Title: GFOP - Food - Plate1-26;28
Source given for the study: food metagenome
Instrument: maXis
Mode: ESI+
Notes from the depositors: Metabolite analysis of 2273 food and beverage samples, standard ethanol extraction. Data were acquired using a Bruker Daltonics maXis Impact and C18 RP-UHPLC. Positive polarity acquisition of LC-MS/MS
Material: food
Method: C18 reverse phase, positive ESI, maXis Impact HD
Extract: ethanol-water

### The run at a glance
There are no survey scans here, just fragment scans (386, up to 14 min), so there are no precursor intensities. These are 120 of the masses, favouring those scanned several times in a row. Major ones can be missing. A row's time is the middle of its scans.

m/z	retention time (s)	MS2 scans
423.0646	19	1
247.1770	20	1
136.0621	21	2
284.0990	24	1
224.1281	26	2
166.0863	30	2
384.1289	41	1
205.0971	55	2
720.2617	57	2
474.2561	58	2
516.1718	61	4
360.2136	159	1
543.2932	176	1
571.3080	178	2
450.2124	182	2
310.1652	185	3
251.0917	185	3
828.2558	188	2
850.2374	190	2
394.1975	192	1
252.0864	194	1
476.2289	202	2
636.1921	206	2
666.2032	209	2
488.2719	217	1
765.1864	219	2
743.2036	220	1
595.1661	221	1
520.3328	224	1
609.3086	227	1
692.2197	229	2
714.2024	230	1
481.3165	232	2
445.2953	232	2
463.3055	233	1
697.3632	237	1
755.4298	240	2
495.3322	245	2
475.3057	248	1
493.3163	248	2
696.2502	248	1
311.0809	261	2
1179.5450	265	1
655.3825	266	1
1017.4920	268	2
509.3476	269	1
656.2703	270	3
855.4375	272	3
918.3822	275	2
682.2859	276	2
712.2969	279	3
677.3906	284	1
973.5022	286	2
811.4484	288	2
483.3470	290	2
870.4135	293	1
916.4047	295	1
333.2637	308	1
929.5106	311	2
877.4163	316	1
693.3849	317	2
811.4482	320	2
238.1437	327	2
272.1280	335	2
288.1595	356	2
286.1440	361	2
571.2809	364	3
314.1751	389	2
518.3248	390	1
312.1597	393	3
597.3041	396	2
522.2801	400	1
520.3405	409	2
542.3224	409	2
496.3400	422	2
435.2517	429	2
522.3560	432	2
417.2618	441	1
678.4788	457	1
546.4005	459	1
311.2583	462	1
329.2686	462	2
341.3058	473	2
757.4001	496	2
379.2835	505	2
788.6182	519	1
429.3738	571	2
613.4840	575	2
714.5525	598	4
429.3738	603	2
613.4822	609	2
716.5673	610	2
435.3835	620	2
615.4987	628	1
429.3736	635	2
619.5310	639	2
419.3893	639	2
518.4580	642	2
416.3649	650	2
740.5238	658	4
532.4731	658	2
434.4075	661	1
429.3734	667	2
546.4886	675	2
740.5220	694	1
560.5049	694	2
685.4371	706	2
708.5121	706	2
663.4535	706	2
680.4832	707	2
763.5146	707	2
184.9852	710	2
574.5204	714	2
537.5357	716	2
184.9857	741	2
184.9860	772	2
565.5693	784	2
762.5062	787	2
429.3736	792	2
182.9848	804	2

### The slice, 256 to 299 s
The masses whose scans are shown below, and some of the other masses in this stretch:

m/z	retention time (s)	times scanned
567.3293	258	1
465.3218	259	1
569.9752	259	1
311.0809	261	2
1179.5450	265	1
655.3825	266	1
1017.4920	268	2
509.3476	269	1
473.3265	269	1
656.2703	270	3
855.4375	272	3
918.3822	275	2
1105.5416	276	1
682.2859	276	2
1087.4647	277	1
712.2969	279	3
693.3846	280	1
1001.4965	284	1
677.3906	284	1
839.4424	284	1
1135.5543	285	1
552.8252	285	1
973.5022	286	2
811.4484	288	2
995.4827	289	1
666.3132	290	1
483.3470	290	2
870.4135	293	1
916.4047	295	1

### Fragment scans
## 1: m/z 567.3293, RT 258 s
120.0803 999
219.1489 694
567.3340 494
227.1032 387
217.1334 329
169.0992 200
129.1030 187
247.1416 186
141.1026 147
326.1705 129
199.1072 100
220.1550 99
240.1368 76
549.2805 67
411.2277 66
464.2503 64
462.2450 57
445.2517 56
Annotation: Fragments with one fitting formula: 141.1026 C7H13N2O+, 120.0803 C8H10N+. Often a marker: 120.0803 (phenylalanine immonium); isomers are possible. No confident formula. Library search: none.

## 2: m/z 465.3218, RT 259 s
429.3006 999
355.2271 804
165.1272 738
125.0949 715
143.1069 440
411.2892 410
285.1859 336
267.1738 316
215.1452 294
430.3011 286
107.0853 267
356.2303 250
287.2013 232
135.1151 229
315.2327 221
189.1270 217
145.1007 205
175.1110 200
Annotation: The ion is C27H45O6+.

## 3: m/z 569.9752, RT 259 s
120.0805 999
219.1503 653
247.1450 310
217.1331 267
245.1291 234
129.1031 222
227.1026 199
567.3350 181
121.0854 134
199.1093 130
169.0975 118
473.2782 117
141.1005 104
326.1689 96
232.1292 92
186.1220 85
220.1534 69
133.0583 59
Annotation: Fragments with one fitting formula: 169.0975 C8H13N2O2+, 120.0805 C8H10N+. Often a marker: 120.0805 (phenylalanine immonium); isomers are possible. No confident formula. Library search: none.

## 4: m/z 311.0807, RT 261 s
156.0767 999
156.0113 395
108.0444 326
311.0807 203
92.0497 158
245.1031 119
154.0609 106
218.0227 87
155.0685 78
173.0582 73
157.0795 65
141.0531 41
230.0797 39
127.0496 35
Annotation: Likely Sulfadimethoxine, COc1cc(NS(=O)(=O)c2ccc(N)cc2)nc(OC)n1 (C12H14N4O4S, [M+H]+). Likely class: Benzene and substituted derivatives.
Chance of each structure for C12H14N4O4S [M+H]+: Sulfadimethoxine, COc1cc(NS(=O)(=O)c2ccc(N)cc2)nc(OC)n1 0.79; sulphamoprine, COc1cc(OC)nc(NS(=O)(=O)c2ccc(N)cc2)n1 0.09; Sulfadoxine, COc1ncnc(NS(=O)(=O)c2ccc(N)cc2)c1OC 0.05; none of these 0.07
Fragment ions: 92.0497 C6H6N+ (*c1ccc(N)cc1); 108.0444 C6H6NO+; 154.0609 C6H8N3O2+ (*Nc1cc(OC)nc(OC)n1); 156.0113 C6H6NO2S+ (*S(=O)(=O)c1ccc(N)cc1); 156.0767 C6H10N3O2+ (*Nc1cc(OC)nc(OC)n1); 218.0227 C6H8N3O4S+ (*S(=O)(=O)Nc1cc(OC)nc(OC)n1); 245.1031 C12H13N4O2+ loss of H2O2S; 311.0807 C12H15N4O4S+ precursor

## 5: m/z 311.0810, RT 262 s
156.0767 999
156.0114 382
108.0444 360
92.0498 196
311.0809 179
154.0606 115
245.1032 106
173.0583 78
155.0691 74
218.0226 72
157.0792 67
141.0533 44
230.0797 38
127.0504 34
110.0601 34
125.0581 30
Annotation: Likely Sulfadimethoxine, COc1cc(NS(=O)(=O)c2ccc(N)cc2)nc(OC)n1 (C12H14N4O4S, [M+H]+). Likely class: Benzene and substituted derivatives.
Chance of each structure for C12H14N4O4S [M+H]+: Sulfadimethoxine, COc1cc(NS(=O)(=O)c2ccc(N)cc2)nc(OC)n1 0.79; sulphamoprine, COc1cc(OC)nc(NS(=O)(=O)c2ccc(N)cc2)n1 0.09; Sulfadoxine, COc1ncnc(NS(=O)(=O)c2ccc(N)cc2)c1OC 0.05; none of these 0.07
Fragment ions: 92.0498 C6H6N+ (*c1ccc(N)cc1); 108.0444 C6H6NO+; 154.0606 C6H8N3O2+ (*Nc1cc(OC)nc(OC)n1); 156.0114 C6H6NO2S+ (*S(=O)(=O)c1ccc(N)cc1); 156.0767 C6H10N3O2+ (*Nc1cc(OC)nc(OC)n1); 218.0226 C6H8N3O4S+ (*S(=O)(=O)Nc1cc(OC)nc(OC)n1); 245.1032 C12H13N4O2+ loss of H2O2S; 311.0809 C12H15N4O4S+ precursor

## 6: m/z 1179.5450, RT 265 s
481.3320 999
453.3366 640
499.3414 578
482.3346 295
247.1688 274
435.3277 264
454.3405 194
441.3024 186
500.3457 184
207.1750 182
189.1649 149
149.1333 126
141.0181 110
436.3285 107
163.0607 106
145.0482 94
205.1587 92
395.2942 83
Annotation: Ion C55H87O27+, likely [M+H]+ of C55H86O27; structure open.
Fragment ions: 141.0181 C6H5O4+; 149.1333 C11H17+; 163.0607 C6H11O5+; 205.1587 C14H21O+; 207.1750 C14H23O+; 247.1688 C16H23O2+; 395.2942 C27H39O2+; 435.3277 C30H43O2+; 453.3366 C30H45O3+; 481.3320 C31H45O4+; 499.3414 C31H47O5+

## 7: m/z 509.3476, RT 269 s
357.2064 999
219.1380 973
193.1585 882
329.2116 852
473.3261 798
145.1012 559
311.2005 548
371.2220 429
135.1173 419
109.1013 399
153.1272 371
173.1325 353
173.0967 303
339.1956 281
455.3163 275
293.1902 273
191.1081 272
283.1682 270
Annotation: Ion C29H49O7+, likely [M+H]+ of C29H48O7; structure open.
Chance of each structure for C29H48O7 [M+H]+: Rapisterone C, CCC(CC(O)C(C)(O)C1CCC2(O)C3=CC(=O)C4CC(O)C(O)CC4(C)C3CCC12C)C(C)(C)O 0.07; CC(C)C(CC(O)C(C)(O)C1CCC2(O)C3=CC(=O)C4CC(O)C(O)CC4(C)C3CCC12C)C(C)O 0.03; none of these 0.90
Fragment ions: 109.1013 C8H13+; 135.1173 C10H15+; 145.1012 C11H13+; 153.1272 C10H17O+; 173.0967 C12H13O+; 173.1325 C13H17+; 193.1585 C13H21O+; 219.1380 C14H19O2+; 455.3163 C29H43O4+ loss of 3 H2O; 473.3261 C29H45O5+ loss of 2 H2O

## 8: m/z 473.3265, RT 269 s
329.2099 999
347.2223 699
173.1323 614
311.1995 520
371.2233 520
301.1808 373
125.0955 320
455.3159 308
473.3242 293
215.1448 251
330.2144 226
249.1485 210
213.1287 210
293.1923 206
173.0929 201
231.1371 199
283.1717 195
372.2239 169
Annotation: Comes out with scan 7, and the two masses fit one molecule, C29H48O7, as [M+H]+ there and [M+H-2H2O]+ here. That would make the ion C29H45O5+.
Fragment ions: 125.0955 C8H13O+; 173.1323 C13H17+; 231.1371 C15H19O2+; 249.1485 C15H21O3+; 301.1808 C19H25O3+ loss of C10H20O2; 311.1995 C21H27O2+ loss of C8H18O3; 329.2099 C21H29O3+ loss of C8H16O2; 347.2223 C21H31O4+ loss of C8H14O; 371.2233 C23H31O4+ loss of C6H14O; 455.3159 C29H43O4+ loss of H2O; 473.3242 C29H45O5+ precursor

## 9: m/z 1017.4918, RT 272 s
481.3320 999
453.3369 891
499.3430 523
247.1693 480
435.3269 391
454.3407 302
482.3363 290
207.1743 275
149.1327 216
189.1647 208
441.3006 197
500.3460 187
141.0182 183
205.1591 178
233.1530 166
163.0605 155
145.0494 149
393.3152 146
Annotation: The ion is C49H77O22+.
Fragment ions: 141.0182 C6H5O4+; 145.0494 C6H9O4+; 149.1327 C11H17+; 163.0605 C6H11O5+; 189.1647 C14H21+; 205.1591 C14H21O+; 207.1743 C14H23O+; 233.1530 C15H21O2+; 247.1693 C16H23O2+; 393.3152 C28H41O+; 435.3269 C30H43O2+; 441.3006 C28H41O4+; 453.3369 C30H45O3+; 481.3320 C31H45O4+; 499.3430 C31H47O5+

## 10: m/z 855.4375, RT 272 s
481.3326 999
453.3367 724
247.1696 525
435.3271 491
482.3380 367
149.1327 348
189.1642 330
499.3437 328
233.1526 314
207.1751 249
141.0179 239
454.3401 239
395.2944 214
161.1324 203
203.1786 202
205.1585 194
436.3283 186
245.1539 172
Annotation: Ion C43H67O17+, likely [M+H]+ of C43H66O17; structure open.
Chance of each structure for C43H66O17 [M+H]+: COC(=O)C1(C)CCC2(C(=O)OC3OC(CO)C(O)C(O)C3O)CCC3(C)C(=CCC4C5(C)CCC(OC6OC(C(=O)O)C(O)C(O)C6O)C(C)(CO)C5CCC43C)C2C1 (in silico) 0.11; none of these 0.89
Fragment ions: 141.0179 C6H5O4+; 149.1327 C11H17+; 161.1324 C12H17+; 189.1642 C14H21+; 203.1786 C15H23+; 205.1585 C14H21O+; 207.1751 C14H23O+; 233.1526 C15H21O2+; 245.1539 C16H21O2+; 247.1696 C16H23O2+; 395.2944 C27H39O2+; 435.3271 C30H43O2+; 453.3367 C30H45O3+; 481.3326 C31H45O4+; 499.3437 C31H47O5+

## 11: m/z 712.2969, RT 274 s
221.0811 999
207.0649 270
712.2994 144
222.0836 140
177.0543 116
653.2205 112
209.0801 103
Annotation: Tentative composition C37H46NO13+.
Fragment ions: 177.0543 C10H9O3+; 207.0649 C11H11O4+; 209.0801 C11H13O4+; 221.0811 C12H13O4+; 653.2205 C34H37O13+ loss of C3H9N; 712.2994 C37H46NO13+ precursor

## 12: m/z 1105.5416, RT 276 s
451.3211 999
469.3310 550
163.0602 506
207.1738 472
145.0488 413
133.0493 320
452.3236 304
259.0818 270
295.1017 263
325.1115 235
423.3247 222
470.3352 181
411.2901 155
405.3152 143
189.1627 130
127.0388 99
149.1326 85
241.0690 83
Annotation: [M+H]+ of C53H84O24; probably Saponarioside L, CC1(C)CCC2(C(=O)OC3OC(COC4OC(CO)C(O)C(O)C4O)C(O)C(OC4OC(CO)C(O)C(O)C4O)C3O)CCC3(C)C(=CCC4C5(C)CCC(OC6OCC(O)C(O)C6O)C(C)(C(=O)O)C5CCC43C)C2C1 or a near isomer.
Fragment ions: 127.0388 C6H7O3+; 133.0493 C5H9O4+; 145.0488 C6H9O4+; 149.1326 C11H17+; 163.0602 C6H11O5+; 207.1738 C14H23O+; 259.0818 C11H15O7+; 295.1017 C11H19O9+; 325.1115 C12H21O10+; 405.3152 C29H41O+; 411.2901 C27H39O3+; 423.3247 C29H43O2+; 451.3211 C30H43O3+; 469.3310 C30H45O4+

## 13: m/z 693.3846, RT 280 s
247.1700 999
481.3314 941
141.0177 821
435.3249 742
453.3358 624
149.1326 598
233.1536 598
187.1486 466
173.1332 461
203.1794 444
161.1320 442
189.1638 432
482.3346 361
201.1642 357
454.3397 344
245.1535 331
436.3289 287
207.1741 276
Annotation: Ion C37H57O12+, likely [M+H]+ of C37H56O12; structure open.
Fragment ions: 141.0177 C6H5O4+; 149.1326 C11H17+; 161.1320 C12H17+; 173.1332 C13H17+; 187.1486 C14H19+; 189.1638 C14H21+; 201.1642 C15H21+; 203.1794 C15H23+; 207.1741 C14H23O+; 233.1536 C15H21O2+; 245.1535 C16H21O2+; 247.1700 C16H23O2+; 435.3249 C30H43O2+; 453.3358 C30H45O3+; 481.3314 C31H45O4+

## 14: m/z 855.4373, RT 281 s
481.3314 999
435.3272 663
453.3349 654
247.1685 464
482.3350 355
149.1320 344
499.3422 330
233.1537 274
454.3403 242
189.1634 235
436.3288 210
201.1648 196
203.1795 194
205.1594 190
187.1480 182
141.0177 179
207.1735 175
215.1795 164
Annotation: Ion C43H67O17+, likely [M+H]+ of C43H66O17; structure open.
Chance of each structure for C43H66O17 [M+H]+: COC(=O)C1(C)CCC2(C(=O)OC3OC(CO)C(O)C(O)C3O)CCC3(C)C(=CCC4C5(C)CCC(OC6OC(C(=O)O)C(O)C(O)C6O)C(C)(CO)C5CCC43C)C2C1 (in silico) 0.11; none of these 0.89
Fragment ions: 141.0177 C6H5O4+; 149.1320 C11H17+; 187.1480 C14H19+; 189.1634 C14H21+; 201.1648 C15H21+; 203.1795 C15H23+; 205.1594 C14H21O+; 207.1735 C14H23O+; 215.1795 C16H23+; 233.1537 C15H21O2+; 247.1685 C16H23O2+; 435.3272 C30H43O2+; 453.3349 C30H45O3+; 481.3314 C31H45O4+; 499.3422 C31H47O5+

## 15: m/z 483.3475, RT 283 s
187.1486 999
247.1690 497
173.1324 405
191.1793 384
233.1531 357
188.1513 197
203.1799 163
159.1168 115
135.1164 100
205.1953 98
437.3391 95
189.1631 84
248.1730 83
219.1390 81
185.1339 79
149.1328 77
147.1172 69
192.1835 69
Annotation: The ion is C31H47O4+. Likely class: Prenol lipids.
Fragment ions: 135.1164 C10H15+; 147.1172 C11H15+; 149.1328 C11H17+; 159.1168 C12H15+; 173.1324 C13H17+; 187.1486 C14H19+; 189.1631 C14H21+; 191.1793 C14H23+; 203.1799 C15H23+; 205.1953 C15H25+; 219.1390 C14H19O2+; 233.1531 C15H21O2+; 247.1690 C16H23O2+

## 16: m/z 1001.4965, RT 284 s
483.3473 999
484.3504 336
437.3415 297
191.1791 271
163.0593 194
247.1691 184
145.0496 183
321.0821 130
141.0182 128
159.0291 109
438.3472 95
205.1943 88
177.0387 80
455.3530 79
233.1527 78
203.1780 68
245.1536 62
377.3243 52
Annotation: The ion is C49H77O21+.
Fragment ions: 141.0182 C6H5O4+; 145.0496 C6H9O4+; 159.0291 C6H7O5+; 163.0593 C6H11O5+; 177.0387 C6H9O6+; 191.1791 C14H23+; 205.1943 C15H25+; 233.1527 C15H21O2+; 245.1536 C16H21O2+; 247.1691 C16H23O2+; 321.0821 C12H17O10+; 437.3415 C30H45O2+; 455.3530 C30H47O3+; 483.3473 C31H47O4+

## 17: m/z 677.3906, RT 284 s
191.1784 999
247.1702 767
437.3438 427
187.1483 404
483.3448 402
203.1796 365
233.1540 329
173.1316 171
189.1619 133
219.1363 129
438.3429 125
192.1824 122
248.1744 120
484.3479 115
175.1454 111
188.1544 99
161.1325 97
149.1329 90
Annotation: The ion is C37H57O11+.
Fragment ions: 149.1329 C11H17+; 161.1325 C12H17+; 173.1316 C13H17+; 187.1483 C14H19+; 203.1796 C15H23+; 233.1540 C15H21O2+; 247.1702 C16H23O2+; 483.3448 C31H47O4+ loss of C6H10O7

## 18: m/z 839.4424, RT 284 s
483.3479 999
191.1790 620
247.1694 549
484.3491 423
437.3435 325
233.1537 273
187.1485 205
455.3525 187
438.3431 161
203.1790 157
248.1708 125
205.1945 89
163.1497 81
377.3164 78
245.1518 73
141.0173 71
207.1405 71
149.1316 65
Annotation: [M+H]+ of C43H66O16; probably Talinumoside I, COC(=O)C1(C)CCC2(C(=O)OC3OC(CO)C(O)C(O)C3O)CCC3(C)C(=CCC4C5(C)CCC(OC6OC(C(=O)O)C(O)C(O)C6O)C(C)(C)C5CCC43C)C2C1 or a near isomer. Likely class: Prenol lipids.
Chance of each structure for C43H66O16 [M+H]+: Talinumoside I, COC(=O)C1(C)CCC2(C(=O)OC3OC(CO)C(O)C(O)C3O)CCC3(C)C(=CCC4C5(C)CCC(OC6OC(C(=O)O)C(O)C(O)C6O)C(C)(C)C5CCC43C)C2C1 0.10; none of these 0.90
Fragment ions: 141.0173 C6H5O4+; 149.1316 C11H17+; 187.1485 C14H19+; 191.1790 C14H23+; 203.1790 C15H23+; 205.1945 C15H25+; 233.1537 C15H21O2+; 247.1694 C16H23O2+; 455.3525 C30H47O3+; 483.3479 C31H47O4+

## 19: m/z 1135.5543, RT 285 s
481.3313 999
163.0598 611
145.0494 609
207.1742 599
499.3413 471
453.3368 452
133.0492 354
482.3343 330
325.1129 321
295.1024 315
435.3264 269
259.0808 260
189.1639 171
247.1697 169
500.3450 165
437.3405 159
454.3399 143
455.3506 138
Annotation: [M+H]+ of C54H86O25; a weak lead is COC(=O)C1(C)CCC2(C(=O)OC3OC(CO)C(O)C(O)C3O)CCC3(C)C(=CCC4C5(C)CCC(OC6OCC(O)C(OC7OC(CO)C(O)C(O)C7OC7OC(CO)C(O)C(O)C7O)C6O)C(C)(CO)C5CCC43C)C2C1 or something close to it. Likely class: Prenol lipids.
Fragment ions: 133.0492 C5H9O4+; 145.0494 C6H9O4+; 163.0598 C6H11O5+; 189.1639 C14H21+; 207.1742 C14H23O+; 247.1697 C16H23O2+; 259.0808 C11H15O7+; 295.1024 C11H19O9+; 325.1129 C12H21O10+; 435.3264 C30H43O2+; 437.3405 C30H45O2+; 453.3368 C30H45O3+; 455.3506 C30H47O3+; 481.3313 C31H45O4+; 499.3413 C31H47O5+

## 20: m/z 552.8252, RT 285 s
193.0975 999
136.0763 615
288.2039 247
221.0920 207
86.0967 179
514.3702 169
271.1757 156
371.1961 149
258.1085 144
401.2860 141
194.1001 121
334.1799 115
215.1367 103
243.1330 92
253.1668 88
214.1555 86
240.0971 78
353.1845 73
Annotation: Fragments with one fitting formula: 136.0763 C8H10NO+, 86.0967 C5H12N+. Often a marker: 136.0763 (tyrosine immonium), 86.0967 (leucine or isoleucine immonium); isomers are possible. No confident formula. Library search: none.

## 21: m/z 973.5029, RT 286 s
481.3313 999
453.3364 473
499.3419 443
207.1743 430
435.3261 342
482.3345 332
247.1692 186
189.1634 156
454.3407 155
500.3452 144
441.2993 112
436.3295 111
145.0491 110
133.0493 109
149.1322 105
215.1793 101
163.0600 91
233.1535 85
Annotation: Ion C48H77O20+, likely [M+H]+ of C48H76O20; structure open. Likely class: Prenol lipids.
Chance of each structure for C48H76O20 [M+H]+: Esculentoside L, COC(=O)C1(C)CCC2(C(=O)OC3OC(CO)C(O)C(O)C3O)CCC3(C)C(=CCC4C5(C)CCC(OC6OCC(OC7OC(CO)C(O)C(O)C7O)C(O)C6O)C(C)(CO)C5CCC43C)C2C1 0.15; COC(=O)C1(C)CCC2(C(=O)OC3OC(CO)C(O)C(O)C3O)CCC3(C)C(=CCC4C5(C)CCC(OC6OCC(O)C(OC7OC(CO)C(O)C(O)C7O)C6O)C(C)(CO)C5CCC43C)C2C1 0.03; COC(=O)C1(C)CCC2(C(=O)OC3OC(CO)C(O)C(O)C3O)CCC3(C)C(=CCC4C5(C)CCC(OC6OCC(O)C(O)C6OC6OC(CO)C(O)C(O)C6O)C(C)(CO)C5CCC43C)C2C1 0.03; none of these 0.79
Fragment ions: 133.0493 C5H9O4+; 145.0491 C6H9O4+; 149.1322 C11H17+; 163.0600 C6H11O5+; 189.1634 C14H21+; 207.1743 C14H23O+; 215.1793 C16H23+; 233.1535 C15H21O2+; 247.1692 C16H23O2+; 435.3261 C30H43O2+; 441.2993 C28H41O4+; 453.3364 C30H45O3+; 481.3313 C31H45O4+; 499.3419 C31H47O5+

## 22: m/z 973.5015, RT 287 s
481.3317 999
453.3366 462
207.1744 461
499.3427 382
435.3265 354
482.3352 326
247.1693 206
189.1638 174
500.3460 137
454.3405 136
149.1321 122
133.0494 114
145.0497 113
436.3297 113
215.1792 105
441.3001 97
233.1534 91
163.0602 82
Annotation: Ion C48H77O20+, likely [M+H]+ of C48H76O20; structure open. Likely class: Prenol lipids.
Chance of each structure for C48H76O20 [M+H]+: Esculentoside L, COC(=O)C1(C)CCC2(C(=O)OC3OC(CO)C(O)C(O)C3O)CCC3(C)C(=CCC4C5(C)CCC(OC6OCC(OC7OC(CO)C(O)C(O)C7O)C(O)C6O)C(C)(CO)C5CCC43C)C2C1 0.15; COC(=O)C1(C)CCC2(C(=O)OC3OC(CO)C(O)C(O)C3O)CCC3(C)C(=CCC4C5(C)CCC(OC6OCC(O)C(OC7OC(CO)C(O)C(O)C7O)C6O)C(C)(CO)C5CCC43C)C2C1 0.03; COC(=O)C1(C)CCC2(C(=O)OC3OC(CO)C(O)C(O)C3O)CCC3(C)C(=CCC4C5(C)CCC(OC6OCC(O)C(O)C6OC6OC(CO)C(O)C(O)C6O)C(C)(CO)C5CCC43C)C2C1 0.03; none of these 0.79
Fragment ions: 133.0494 C5H9O4+; 145.0497 C6H9O4+; 149.1321 C11H17+; 163.0602 C6H11O5+; 189.1638 C14H21+; 207.1744 C14H23O+; 215.1792 C16H23+; 233.1534 C15H21O2+; 247.1693 C16H23O2+; 435.3265 C30H43O2+; 441.3001 C28H41O4+; 453.3366 C30H45O3+; 481.3317 C31H45O4+; 499.3427 C31H47O5+

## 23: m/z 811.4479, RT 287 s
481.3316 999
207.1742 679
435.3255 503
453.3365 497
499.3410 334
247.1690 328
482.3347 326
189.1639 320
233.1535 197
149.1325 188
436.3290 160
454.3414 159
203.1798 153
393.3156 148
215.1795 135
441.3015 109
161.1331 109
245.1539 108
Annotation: [M+H]+ of C42H66O15; a weak lead is Esculentoside C, COC(=O)C1(C)CCC2(C(=O)O)CCC3(C)C(=CCC4C5(C)CCC(OC6OCC(OC7OC(CO)C(O)C(O)C7O)C(O)C6O)C(C)(CO)C5CCC43C)C2C1 or something close to it. Likely class: Prenol lipids.
Chance of each structure for C42H66O15 [M+H]+: Esculentoside C, COC(=O)C1(C)CCC2(C(=O)O)CCC3(C)C(=CCC4C5(C)CCC(OC6OCC(OC7OC(CO)C(O)C(O)C7O)C(O)C6O)C(C)(CO)C5CCC43C)C2C1 0.13; COC(=O)C1(C)CCC2(C(=O)OC3OC(CO)C(O)C(O)C3O)CCC3(C)C(=CCC4C5(C)CCC(OC6OCC(O)C(O)C6O)C(C)(CO)C5CCC43C)C2C1 0.13; COC(=O)C1(C)CCC2(C(=O)O)CCC3(C)C(=CCC4C5(C)CCC(OC6OCC(O)C(O)C6OC6OC(CO)C(O)C(O)C6O)C(C)(CO)C5CCC43C)C2C1 0.07; none of these 0.67
Fragment ions: 149.1325 C11H17+; 161.1331 C12H17+; 189.1639 C14H21+; 203.1798 C15H23+; 207.1742 C14H23O+; 215.1795 C16H23+; 233.1535 C15H21O2+; 245.1539 C16H21O2+; 247.1690 C16H23O2+; 393.3156 C28H41O+; 435.3255 C30H43O2+; 441.3015 C28H41O4+; 453.3365 C30H45O3+; 481.3316 C31H45O4+; 499.3410 C31H47O5+

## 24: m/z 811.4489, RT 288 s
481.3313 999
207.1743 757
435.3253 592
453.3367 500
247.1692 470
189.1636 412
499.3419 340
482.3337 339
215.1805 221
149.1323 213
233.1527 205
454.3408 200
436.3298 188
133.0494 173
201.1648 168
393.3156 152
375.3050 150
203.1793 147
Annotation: [M+H]+ of C42H66O15; a weak lead is Esculentoside C, COC(=O)C1(C)CCC2(C(=O)O)CCC3(C)C(=CCC4C5(C)CCC(OC6OCC(OC7OC(CO)C(O)C(O)C7O)C(O)C6O)C(C)(CO)C5CCC43C)C2C1 or something close to it. Likely class: Prenol lipids.
Chance of each structure for C42H66O15 [M+H]+: Esculentoside C, COC(=O)C1(C)CCC2(C(=O)O)CCC3(C)C(=CCC4C5(C)CCC(OC6OCC(OC7OC(CO)C(O)C(O)C7O)C(O)C6O)C(C)(CO)C5CCC43C)C2C1 0.13; COC(=O)C1(C)CCC2(C(=O)OC3OC(CO)C(O)C(O)C3O)CCC3(C)C(=CCC4C5(C)CCC(OC6OCC(O)C(O)C6O)C(C)(CO)C5CCC43C)C2C1 0.13; COC(=O)C1(C)CCC2(C(=O)O)CCC3(C)C(=CCC4C5(C)CCC(OC6OCC(O)C(O)C6OC6OC(CO)C(O)C(O)C6O)C(C)(CO)C5CCC43C)C2C1 0.07; none of these 0.67
Fragment ions: 133.0494 C5H9O4+; 149.1323 C11H17+; 189.1636 C14H21+; 203.1793 C15H23+; 207.1743 C14H23O+; 233.1527 C15H21O2+; 247.1692 C16H23O2+; 375.3050 C28H39+; 393.3156 C28H41O+; 435.3253 C30H43O2+; 453.3367 C30H45O3+; 481.3313 C31H45O4+; 499.3419 C31H47O5+

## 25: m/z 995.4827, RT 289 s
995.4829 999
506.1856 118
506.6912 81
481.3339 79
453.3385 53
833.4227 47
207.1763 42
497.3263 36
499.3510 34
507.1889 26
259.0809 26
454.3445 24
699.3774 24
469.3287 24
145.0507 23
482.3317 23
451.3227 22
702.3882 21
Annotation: Comes out with scan 21, and together they fit one molecule, C48H76O20, as [M+H]+ there and [M+Na]+ here. So this ion is probably C48H76NaO20+.

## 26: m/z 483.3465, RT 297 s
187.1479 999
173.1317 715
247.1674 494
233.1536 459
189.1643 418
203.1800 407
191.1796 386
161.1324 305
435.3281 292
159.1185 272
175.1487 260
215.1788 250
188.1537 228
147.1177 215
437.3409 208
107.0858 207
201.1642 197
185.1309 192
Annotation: The ion is C31H47O4+. Likely class: Prenol lipids.
Fragment ions: 107.0858 C8H11+; 147.1177 C11H15+; 161.1324 C12H17+; 173.1317 C13H17+; 175.1487 C13H19+; 187.1479 C14H19+; 189.1643 C14H21+; 191.1796 C14H23+; 201.1642 C15H21+; 203.1800 C15H23+; 215.1788 C16H23+; 233.1536 C15H21O2+; 437.3409 C30H45O2+ loss of CH2O2

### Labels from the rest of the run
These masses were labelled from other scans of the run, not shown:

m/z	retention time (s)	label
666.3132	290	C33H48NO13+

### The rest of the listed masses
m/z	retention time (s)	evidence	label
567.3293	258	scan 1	unknown
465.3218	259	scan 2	probably C27H45O6+
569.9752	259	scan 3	unknown
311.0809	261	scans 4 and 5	likely Sulfadimethoxine, C12H14N4O4S [M+H]+, often an added standard
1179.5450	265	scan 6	probably C55H86O27 [M+H]+
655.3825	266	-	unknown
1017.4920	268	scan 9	C49H77O22+
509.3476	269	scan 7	probably C29H48O7 [M+H]+
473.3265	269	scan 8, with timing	probably [M+H-2H2O]+ of the molecule that gives 509.3476 (C29H48O7)
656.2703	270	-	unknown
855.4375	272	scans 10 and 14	probably C43H66O17 [M+H]+
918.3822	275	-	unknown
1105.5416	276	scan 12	likely Saponarioside L or an isomer, C53H84O24 [M+H]+
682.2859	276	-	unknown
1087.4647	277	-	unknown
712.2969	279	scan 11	tentatively C37H46NO13+
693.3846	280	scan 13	probably C37H56O12 [M+H]+
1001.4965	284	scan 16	C49H77O21+
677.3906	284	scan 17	C37H57O11+
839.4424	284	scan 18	likely Talinumoside I or an isomer, C43H66O16 [M+H]+
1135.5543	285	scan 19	tentatively COC(=O)C1(C)CCC2(C(=O)OC3OC(CO)C(O)C(O)C3O)CCC3(C)C(=CCC4C5(C)CCC(OC6OCC(O)C(OC7OC(CO)C(O)C(O)C7OC7OC(CO)C(O)C(O)C7O)C6O)C(C)(CO)C5CCC43C)C2C1 or an isomer, C54H86O25 [M+H]+
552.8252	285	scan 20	unknown
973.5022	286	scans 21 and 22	probably C48H76O20 [M+H]+
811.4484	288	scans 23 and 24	tentatively Esculentoside C or an isomer, C42H66O15 [M+H]+
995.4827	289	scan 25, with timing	probably [M+Na]+ of the molecule that gives 973.5022 (C48H76O20)
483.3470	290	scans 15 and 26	C31H47O4+
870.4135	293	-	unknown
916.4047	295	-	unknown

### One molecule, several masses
- At 269 s, 2 masses probably come from one molecule, C29H48O7: 509.3476 [M+H]+ and 473.3265 [M+H-2H2O]+.
- At 286 s, 2 masses probably come from one molecule, C48H76O20: 973.5022 [M+H]+ and 995.4827 [M+Na]+.